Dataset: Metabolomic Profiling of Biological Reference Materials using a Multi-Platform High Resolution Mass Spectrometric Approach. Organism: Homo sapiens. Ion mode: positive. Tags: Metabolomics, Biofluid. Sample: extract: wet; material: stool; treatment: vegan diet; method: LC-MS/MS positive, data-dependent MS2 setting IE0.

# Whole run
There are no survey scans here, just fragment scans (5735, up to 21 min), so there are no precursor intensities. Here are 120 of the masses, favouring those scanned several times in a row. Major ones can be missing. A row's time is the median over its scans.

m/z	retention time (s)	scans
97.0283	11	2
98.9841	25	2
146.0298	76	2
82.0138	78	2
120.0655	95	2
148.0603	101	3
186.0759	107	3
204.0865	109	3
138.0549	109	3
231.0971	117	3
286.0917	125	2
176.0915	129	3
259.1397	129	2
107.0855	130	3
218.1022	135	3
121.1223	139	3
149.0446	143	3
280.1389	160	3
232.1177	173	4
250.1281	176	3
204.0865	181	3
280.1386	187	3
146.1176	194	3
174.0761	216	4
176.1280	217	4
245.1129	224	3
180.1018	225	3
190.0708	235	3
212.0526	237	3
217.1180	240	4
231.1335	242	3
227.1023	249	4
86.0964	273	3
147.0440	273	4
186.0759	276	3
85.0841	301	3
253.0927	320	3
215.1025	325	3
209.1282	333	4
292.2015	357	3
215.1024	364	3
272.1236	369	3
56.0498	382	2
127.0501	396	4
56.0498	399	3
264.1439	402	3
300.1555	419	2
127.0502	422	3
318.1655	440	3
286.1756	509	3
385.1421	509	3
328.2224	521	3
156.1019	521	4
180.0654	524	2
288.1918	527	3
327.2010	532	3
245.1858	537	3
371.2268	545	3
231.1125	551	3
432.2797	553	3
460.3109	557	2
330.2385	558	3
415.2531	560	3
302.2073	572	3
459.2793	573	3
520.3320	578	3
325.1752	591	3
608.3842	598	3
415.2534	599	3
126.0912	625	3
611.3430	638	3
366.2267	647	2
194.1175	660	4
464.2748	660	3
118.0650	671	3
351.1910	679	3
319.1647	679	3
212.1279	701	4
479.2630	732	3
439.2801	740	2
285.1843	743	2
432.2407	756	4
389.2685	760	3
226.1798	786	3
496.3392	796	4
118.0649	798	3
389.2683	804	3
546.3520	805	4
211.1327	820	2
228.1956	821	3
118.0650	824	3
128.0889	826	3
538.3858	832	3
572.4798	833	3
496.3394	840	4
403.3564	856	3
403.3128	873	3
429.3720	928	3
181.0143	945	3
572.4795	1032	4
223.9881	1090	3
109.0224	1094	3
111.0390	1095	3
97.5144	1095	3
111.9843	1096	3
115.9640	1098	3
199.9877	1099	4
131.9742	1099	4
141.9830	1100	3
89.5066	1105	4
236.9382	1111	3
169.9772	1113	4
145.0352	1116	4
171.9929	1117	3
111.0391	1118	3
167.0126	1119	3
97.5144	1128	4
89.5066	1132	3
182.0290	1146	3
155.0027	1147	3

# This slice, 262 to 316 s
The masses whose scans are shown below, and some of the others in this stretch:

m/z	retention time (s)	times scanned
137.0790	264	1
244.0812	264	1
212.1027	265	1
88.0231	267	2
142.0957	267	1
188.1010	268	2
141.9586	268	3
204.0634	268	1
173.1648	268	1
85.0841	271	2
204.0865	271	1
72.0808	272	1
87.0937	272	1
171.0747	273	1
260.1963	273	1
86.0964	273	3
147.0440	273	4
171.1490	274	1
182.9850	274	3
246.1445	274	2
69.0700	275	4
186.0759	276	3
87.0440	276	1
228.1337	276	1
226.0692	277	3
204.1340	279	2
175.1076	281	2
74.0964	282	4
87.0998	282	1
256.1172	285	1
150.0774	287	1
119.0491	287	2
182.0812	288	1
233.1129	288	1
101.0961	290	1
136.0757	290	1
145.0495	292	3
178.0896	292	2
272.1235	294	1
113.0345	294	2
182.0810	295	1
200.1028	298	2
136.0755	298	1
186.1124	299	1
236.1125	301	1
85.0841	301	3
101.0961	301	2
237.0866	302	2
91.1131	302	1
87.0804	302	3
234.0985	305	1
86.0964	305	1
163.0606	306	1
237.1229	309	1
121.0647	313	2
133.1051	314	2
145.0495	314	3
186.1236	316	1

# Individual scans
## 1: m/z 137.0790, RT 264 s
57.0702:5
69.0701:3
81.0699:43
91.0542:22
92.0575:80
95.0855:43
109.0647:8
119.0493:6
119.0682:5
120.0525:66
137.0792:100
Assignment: The ion is C8H10NO+. The selected precursor is its M+1 isotope peak.

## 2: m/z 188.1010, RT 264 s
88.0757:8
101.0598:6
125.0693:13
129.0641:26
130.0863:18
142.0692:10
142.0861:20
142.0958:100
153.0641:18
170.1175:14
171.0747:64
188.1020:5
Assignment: Mass differences fit NH3 to 171.0747, H2O + NH3 to 153.0641, CH2O2 to 142.0958. Low-mass fragments fit 142.0861 C7H12NO2+, 88.0757 C4H10NO+. Formula: undetermined. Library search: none.

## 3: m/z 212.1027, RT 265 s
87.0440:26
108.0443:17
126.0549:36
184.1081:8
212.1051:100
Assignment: Mass differences fit CO to 184.1081. Formula candidates: C9H14N3O3+, score 0.83. If right, neutral C9H13N3O3, [M+H]+. If C9H14N3O3+: fragments: 184.1081 C8H14N3O2+, 126.0549 C6H8NO2+, 108.0443 C6H6NO+, 87.0440 C4H7O2+. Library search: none.

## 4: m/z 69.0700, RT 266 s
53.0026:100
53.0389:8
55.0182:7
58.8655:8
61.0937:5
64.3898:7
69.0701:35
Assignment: Best ion formula, uncertain: C5H9+.

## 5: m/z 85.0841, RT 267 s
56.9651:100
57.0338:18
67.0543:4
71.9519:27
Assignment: The ion is C5H10N+. The selected precursor is its M+1 isotope peak.

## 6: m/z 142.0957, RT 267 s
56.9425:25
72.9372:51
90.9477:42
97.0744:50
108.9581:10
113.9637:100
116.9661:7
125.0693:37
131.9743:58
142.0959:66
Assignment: Likely inorganic or metal-containing ion. Estimated probability 0.80.

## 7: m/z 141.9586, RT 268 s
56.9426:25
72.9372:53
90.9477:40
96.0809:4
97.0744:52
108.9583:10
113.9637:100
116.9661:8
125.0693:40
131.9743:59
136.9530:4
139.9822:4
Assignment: Likely inorganic or metal-containing ion. Estimated probability 0.80.

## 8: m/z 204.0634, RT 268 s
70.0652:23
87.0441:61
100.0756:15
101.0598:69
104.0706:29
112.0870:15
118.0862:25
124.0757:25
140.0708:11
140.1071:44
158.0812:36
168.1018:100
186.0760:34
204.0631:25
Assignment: Best ion formula, uncertain: C9H11NNaO3+. A better scan would help confirm this.

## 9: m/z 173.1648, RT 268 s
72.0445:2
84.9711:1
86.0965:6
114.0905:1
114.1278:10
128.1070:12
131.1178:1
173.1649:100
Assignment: [M+H]+ of C9H20N2O; a weak lead is N-[4-(propylamino)butyl]acetamide, CCCNCCCCNC(C)=O or something close to it. Estimated probability 0.68. Likely class: Carboxylic acids and derivatives.
Peak formulas, by exact mass: m/z 72.0445 C3H6NO+; m/z 86.0965 C5H12N+; m/z 114.0905 C6H12NO+; m/z 114.1278 C7H16N+; m/z 128.1070 C7H14NO+; m/z 131.1178 C6H15N2O+; m/z 173.1649 precursor

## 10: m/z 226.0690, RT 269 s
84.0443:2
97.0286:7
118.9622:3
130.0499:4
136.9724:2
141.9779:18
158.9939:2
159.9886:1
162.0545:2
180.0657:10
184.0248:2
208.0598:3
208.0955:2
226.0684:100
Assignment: The ion is C8H13NNaO5+. Another ion of the same compound would help confirm this.

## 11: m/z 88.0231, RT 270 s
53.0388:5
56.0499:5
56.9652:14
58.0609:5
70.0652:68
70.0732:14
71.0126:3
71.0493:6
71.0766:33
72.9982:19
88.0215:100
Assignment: Low-mass fragments fit 56.0499 C3H6N+. Formula: undetermined. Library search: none.

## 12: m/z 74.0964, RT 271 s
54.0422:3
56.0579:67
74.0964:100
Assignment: The ion is C4H12N+.

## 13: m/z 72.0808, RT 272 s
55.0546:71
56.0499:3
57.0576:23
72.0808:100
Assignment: The ion is C4H10N+. Estimated probability 1.00.
Peak formulas, by exact mass: m/z 55.0546 C4H7+; m/z 56.0499 C3H6N+; m/z 72.0808 precursor

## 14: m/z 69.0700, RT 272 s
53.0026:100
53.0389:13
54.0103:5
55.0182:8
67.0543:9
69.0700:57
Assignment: Best ion formula, uncertain: C5H9+.

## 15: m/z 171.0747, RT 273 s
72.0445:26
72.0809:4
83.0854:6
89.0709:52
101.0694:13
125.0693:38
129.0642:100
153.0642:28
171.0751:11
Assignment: Mass differences fit H2O to 153.0642, C2H2O to 129.0642, CH2O2 to 125.0693. Low-mass fragments fit 89.0709 C3H9N2O+, 72.0445 C3H6NO+. Formula: undetermined. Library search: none.

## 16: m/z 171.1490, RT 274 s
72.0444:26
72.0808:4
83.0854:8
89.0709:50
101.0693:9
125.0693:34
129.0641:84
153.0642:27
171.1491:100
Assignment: Best ion formula, uncertain: C9H19N2O+.

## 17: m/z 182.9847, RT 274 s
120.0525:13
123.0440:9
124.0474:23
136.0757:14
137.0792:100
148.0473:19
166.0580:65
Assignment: Formula: undetermined. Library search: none.

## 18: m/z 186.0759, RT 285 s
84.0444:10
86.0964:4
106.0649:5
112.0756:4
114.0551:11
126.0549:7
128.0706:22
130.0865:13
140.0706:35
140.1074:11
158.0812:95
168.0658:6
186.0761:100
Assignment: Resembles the [M+H]+ spectrum of 4-Hydroxy-2,5-Dimethylfuran-3(2h)-One (CC1=C(O)C(=O)C(C)O1, m/z 129.0546); the precursor differs by +C2H3NO. 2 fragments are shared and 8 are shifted. That gives C8H11NO4 ([M+H]+). The scaffold is a hypothesis.
Peak formulas, by exact mass: m/z 84.0444 C4H6NO+; m/z 112.0756 C6H10NO+; m/z 114.0551 C5H8NO2+; m/z 128.0706 C6H10NO2+; m/z 140.0706 C7H10NO2+; m/z 158.0812 C7H12NO3+; m/z 168.0658 C8H10NO3+; m/z 186.0761 precursor

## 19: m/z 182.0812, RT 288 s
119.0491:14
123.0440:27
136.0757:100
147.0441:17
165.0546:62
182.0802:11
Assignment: Tyrosine, C9H11NO3, [M+H]+, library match (level 2). SMILES NC(Cc1ccc(O)cc1)C(=O)O. (Organic acids and derivatives / Carboxylic acids and derivatives).
Peak formulas, by exact mass: m/z 119.0491 C8H7O+; m/z 123.0440 C7H7O2+; m/z 136.0757 C8H10NO+; m/z 147.0441 C9H7O2+; m/z 165.0546 C9H9O3+; m/z 182.0802 precursor

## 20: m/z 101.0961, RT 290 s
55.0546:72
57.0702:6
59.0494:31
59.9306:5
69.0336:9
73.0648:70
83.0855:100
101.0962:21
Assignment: C6H13O+; most likely C6H12O as [M+H]+. No structure assigned. Estimated probability 0.79.
Peak formulas, by exact mass: m/z 55.0546 C4H7+; m/z 57.0702 C4H9+; m/z 59.0494 C3H7O+; m/z 73.0648 C4H9O+; m/z 83.0855 C6H11+; m/z 101.0962 precursor

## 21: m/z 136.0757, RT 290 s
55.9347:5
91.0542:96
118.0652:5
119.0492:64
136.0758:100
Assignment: The ion is C8H10NO+. May be an in-source fragment. Estimated probability 1.00.
Peak formulas, by exact mass: m/z 91.0542 C7H7+; m/z 118.0652 C8H8N+; m/z 119.0492 C8H7O+; m/z 136.0758 precursor

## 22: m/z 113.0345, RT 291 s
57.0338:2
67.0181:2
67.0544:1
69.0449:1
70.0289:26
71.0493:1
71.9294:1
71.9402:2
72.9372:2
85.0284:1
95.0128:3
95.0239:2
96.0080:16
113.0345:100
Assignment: Putatively Uracil (C4H4N2O2, [M+H]+): O=c1cc[nH]c(=O)[nH]1. Belongs to Organoheterocyclic compounds > Diazines.
Peak formulas, by exact mass: m/z 69.0449 C3H5N2+; m/z 70.0289 C3H4NO+; m/z 95.0239 C4H3N2O+; m/z 96.0080 C4H2NO2+; m/z 113.0345 precursor

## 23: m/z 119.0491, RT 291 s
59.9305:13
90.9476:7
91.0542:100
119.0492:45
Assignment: The ion is C8H7O+. May be an in-source fragment. Estimated probability 1.00.
Peak formulas, by exact mass: m/z 91.0542 C7H7+; m/z 119.0492 precursor

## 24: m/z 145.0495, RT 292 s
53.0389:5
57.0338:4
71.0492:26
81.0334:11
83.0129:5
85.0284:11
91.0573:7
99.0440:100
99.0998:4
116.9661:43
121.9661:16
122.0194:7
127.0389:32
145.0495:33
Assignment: The ion is C6H9O4+. Estimated probability 1.00.
Peak formulas, by exact mass: m/z 53.0389 C4H5+; m/z 57.0338 C3H5O+; m/z 71.0492 C4H7O+; m/z 81.0334 C5H5O+; m/z 83.0129 C4H3O2+; m/z 85.0284 C4H5O2+; m/z 99.0440 C5H7O2+; m/z 127.0389 C6H7O3+; m/z 145.0495 precursor

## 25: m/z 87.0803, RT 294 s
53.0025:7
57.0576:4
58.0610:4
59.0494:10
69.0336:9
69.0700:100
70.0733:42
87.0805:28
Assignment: C5H11O+; most likely C5H10O as [M+H]+. No structure assigned. Estimated probability 0.99. Likely class: Organooxygen compounds.
Peak formulas, by exact mass: m/z 59.0494 C3H7O+; m/z 69.0700 C5H9+; m/z 87.0805 precursor
Ranked candidates for C5H10O [M+H]+: 18% Cyclopentanol, OC1CCCC1; 10% Isoprenol, C=C(C)CCO; 6% 2-methyl-3-buten-2-ol, C=CC(C)(C)O; 5% Pentanal, CCCCC=O; 4% 4-penten-2-ol, C=CCC(C)O; 57% not listed

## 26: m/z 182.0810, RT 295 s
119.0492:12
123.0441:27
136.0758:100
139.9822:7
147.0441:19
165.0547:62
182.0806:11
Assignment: Tyrosine, C9H11NO3, [M+H]+, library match (level 2). SMILES NC(Cc1ccc(O)cc1)C(=O)O. Class: Organic acids and derivatives > Carboxylic acids and derivatives.
Peak formulas, by exact mass: m/z 119.0492 C8H7O+; m/z 123.0441 C7H7O2+; m/z 136.0758 C8H10NO+; m/z 147.0441 C9H7O2+; m/z 165.0547 C9H9O3+; m/z 182.0806 precursor

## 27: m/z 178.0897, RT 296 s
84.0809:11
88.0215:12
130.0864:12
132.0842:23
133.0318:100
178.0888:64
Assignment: C7H16NO2S+; most likely C7H15NO2S as [M+H]+. No structure assigned. Estimated probability 0.99. Likely class: Carboxylic acids and derivatives.
Peak formulas, by exact mass: m/z 84.0809 C5H10N+; m/z 88.0215 C3H6NS+; m/z 130.0864 C6H12NO2+; m/z 132.0842 C6H14NS+; m/z 133.0318 C5H9O2S+; m/z 178.0888 precursor
Ranked candidates for C7H15NO2S [M+H]+: 35% 2-(dimethylamino)-4-methylsulfanylbutanoic acid, CSCCC(C(=O)O)N(C)C; 6% 2-(ethylamino)-4-methylsulfanylbutanoic acid, CCNC(CCSC)C(=O)O; 59% not listed

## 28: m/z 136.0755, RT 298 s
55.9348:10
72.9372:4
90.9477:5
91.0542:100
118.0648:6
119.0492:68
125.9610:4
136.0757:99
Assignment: The ion is C8H10NO+. May be an in-source fragment. Estimated probability 1.00.
Peak formulas, by exact mass: m/z 91.0542 C7H7+; m/z 118.0648 C8H8N+; m/z 119.0492 C8H7O+; m/z 136.0757 precursor

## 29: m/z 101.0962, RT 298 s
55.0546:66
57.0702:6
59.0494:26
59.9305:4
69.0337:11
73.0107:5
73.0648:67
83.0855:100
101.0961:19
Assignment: C6H13O+; most likely C6H12O as [M+H]+. No structure assigned. Estimated probability 0.79.
Peak formulas, by exact mass: m/z 55.0546 C4H7+; m/z 57.0702 C4H9+; m/z 59.0494 C3H7O+; m/z 73.0648 C4H9O+; m/z 83.0855 C6H11+; m/z 101.0961 precursor

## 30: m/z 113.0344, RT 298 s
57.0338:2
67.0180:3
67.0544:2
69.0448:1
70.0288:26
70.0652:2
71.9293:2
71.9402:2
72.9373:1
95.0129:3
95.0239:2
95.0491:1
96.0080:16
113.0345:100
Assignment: Level 2: Uracil | C4H4N2O2 | [M+H]+ | O=c1cc[nH]c(=O)[nH]1. Belongs to Organoheterocyclic compounds > Diazines.
Peak formulas, by exact mass: m/z 69.0448 C3H5N2+; m/z 70.0288 C3H4NO+; m/z 95.0239 C4H3N2O+; m/z 96.0080 C4H2NO2+; m/z 113.0345 precursor

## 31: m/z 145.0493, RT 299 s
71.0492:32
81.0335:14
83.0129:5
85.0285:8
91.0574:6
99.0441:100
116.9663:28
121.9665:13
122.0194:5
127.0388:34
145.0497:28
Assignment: The ion is C6H9O4+. Estimated probability 1.00.
Peak formulas, by exact mass: m/z 71.0492 C4H7O+; m/z 81.0335 C5H5O+; m/z 83.0129 C4H3O2+; m/z 85.0285 C4H5O2+; m/z 99.0441 C5H7O2+; m/z 127.0388 C6H7O3+; m/z 145.0497 precursor

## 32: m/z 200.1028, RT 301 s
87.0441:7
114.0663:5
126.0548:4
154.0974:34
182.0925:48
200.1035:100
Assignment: C8H14N3O3+; most likely C8H13N3O3 as [M+H]+. No structure assigned. Estimated probability 0.97. Likely class: Carboxylic acids and derivatives.
Peak formulas, by exact mass: m/z 87.0441 C4H7O2+; m/z 114.0663 C4H8N3O+; m/z 126.0548 C6H8NO2+; m/z 154.0974 C7H12N3O+; m/z 182.0925 C8H12N3O2+; m/z 200.1035 precursor
Ranked candidates for C8H13N3O3 [M+H]+: 20% 4-(2-imino-3-methyl-5-oxoimidazolidin-1-yl)butanoic acid, CN1CC(=O)N(CCCC(=O)O)C1=N; 3% CN1CC(=O)NC1=NCCCC(=O)O (in silico); 77% not listed

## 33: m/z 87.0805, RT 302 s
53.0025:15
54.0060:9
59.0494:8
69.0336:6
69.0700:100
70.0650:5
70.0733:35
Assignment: C5H11O+; most likely C5H10O as [M+H]+. No structure assigned. Estimated probability 0.98. Likely class: Organooxygen compounds.
Peak formulas, by exact mass: m/z 59.0494 C3H7O+; m/z 69.0700 C5H9+
Ranked candidates for C5H10O [M+H]+: 18% Cyclopentanol, OC1CCCC1; 10% Isoprenol, C=C(C)CCO; 6% 2-methyl-3-buten-2-ol, C=CC(C)(C)O; 5% Pentanal, CCCCC=O; 4% 4-penten-2-ol, C=CCC(C)O; 57% not listed

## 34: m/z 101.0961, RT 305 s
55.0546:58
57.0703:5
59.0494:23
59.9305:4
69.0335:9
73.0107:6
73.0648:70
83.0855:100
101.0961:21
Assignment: C6H13O+; most likely C6H12O as [M+H]+. No structure assigned. Estimated probability 0.79.
Peak formulas, by exact mass: m/z 55.0546 C4H7+; m/z 57.0703 C4H9+; m/z 59.0494 C3H7O+; m/z 73.0648 C4H9O+; m/z 83.0855 C6H11+; m/z 101.0961 precursor

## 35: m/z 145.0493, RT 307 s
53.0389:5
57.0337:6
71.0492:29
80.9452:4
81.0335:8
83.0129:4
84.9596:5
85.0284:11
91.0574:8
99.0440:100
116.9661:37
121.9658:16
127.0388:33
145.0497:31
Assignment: The ion is C6H9O4+. Estimated probability 1.00.
Peak formulas, by exact mass: m/z 53.0389 C4H5+; m/z 57.0337 C3H5O+; m/z 71.0492 C4H7O+; m/z 81.0335 C5H5O+; m/z 83.0129 C4H3O2+; m/z 85.0284 C4H5O2+; m/z 99.0440 C5H7O2+; m/z 127.0388 C6H7O3+; m/z 145.0497 precursor

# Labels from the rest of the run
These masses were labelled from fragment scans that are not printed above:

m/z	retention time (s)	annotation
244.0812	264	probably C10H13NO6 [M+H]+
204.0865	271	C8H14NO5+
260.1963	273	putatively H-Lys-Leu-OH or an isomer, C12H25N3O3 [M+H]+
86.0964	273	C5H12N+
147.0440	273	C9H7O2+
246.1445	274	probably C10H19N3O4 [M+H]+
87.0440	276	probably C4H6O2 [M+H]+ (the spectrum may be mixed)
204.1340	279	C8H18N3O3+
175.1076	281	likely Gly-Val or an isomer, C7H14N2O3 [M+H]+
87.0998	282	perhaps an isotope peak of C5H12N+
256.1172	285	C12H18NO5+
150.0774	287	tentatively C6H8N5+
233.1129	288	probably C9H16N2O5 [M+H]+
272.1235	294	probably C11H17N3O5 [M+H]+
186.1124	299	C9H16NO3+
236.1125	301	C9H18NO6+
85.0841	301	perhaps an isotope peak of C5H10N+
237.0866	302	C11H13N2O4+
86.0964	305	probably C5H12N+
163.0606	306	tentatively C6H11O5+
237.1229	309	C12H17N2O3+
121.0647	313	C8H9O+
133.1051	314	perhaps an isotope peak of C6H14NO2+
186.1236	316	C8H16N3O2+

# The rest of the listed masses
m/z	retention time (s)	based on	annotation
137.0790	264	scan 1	perhaps an isotope peak of C8H10NO+
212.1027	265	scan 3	unknown
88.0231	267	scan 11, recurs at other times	unknown (perhaps background, or a peak's tail)
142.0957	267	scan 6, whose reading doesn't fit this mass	unknown
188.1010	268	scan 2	unknown
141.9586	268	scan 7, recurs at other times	probably an inorganic or metal-containing ion (perhaps background, or a peak's tail)
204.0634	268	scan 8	tentatively C9H11NNaO3+
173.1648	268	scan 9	tentatively N-[4-(propylamino)butyl]acetamide or an isomer, C9H20N2O [M+H]+
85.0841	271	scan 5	perhaps an isotope peak of C5H10N+
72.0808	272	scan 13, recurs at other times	C4H10N+ (perhaps background, or a peak's tail)
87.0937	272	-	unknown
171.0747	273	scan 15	unknown
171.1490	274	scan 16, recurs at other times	tentatively C9H19N2O+ (perhaps background, or a peak's tail)
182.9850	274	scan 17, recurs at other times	unknown (perhaps background, or a peak's tail)
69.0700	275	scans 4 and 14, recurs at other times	tentatively C5H9+ (perhaps background, or a peak's tail)
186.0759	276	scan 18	probably C8H11NO4 [M+H]+
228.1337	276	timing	probably [M+H-H2O]+ of the molecule that gives 246.1445 (C10H19N3O4)
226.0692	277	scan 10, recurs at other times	probably C8H13NNaO5+ (perhaps background, or a peak's tail)
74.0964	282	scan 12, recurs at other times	probably C4H12N+ (perhaps background, or a peak's tail)
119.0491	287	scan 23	C8H7O+
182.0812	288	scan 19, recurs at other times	putatively Tyrosine, C9H11NO3 [M+H]+ (perhaps background, or a peak's tail)
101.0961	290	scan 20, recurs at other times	probably C6H12O [M+H]+ (perhaps background, or a peak's tail)
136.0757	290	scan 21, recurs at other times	C8H10NO+ (perhaps background, or a peak's tail)
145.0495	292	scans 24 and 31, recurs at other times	C6H9O4+ (perhaps background, or a peak's tail)
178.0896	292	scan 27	probably C7H15NO2S [M+H]+
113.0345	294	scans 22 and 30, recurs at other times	putatively Uracil, C4H4N2O2 [M+H]+ (perhaps background, or a peak's tail)
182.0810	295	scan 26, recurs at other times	putatively Tyrosine, C9H11NO3 [M+H]+ (perhaps background, or a peak's tail)
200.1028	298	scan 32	probably C8H13N3O3 [M+H]+
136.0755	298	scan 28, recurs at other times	C8H10NO+ (perhaps background, or a peak's tail)
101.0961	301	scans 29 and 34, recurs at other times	probably C6H12O [M+H]+ (perhaps background, or a peak's tail)
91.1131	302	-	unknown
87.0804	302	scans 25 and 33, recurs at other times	probably C5H10O [M+H]+ (perhaps background, or a peak's tail)
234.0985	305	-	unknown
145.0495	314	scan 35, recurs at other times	C6H9O4+ (perhaps background, or a peak's tail)

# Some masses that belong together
- At 274 s, 2 masses probably come from one molecule, C10H19N3O4: 246.1445 [M+H]+ and 228.1337 [M+H-H2O]+.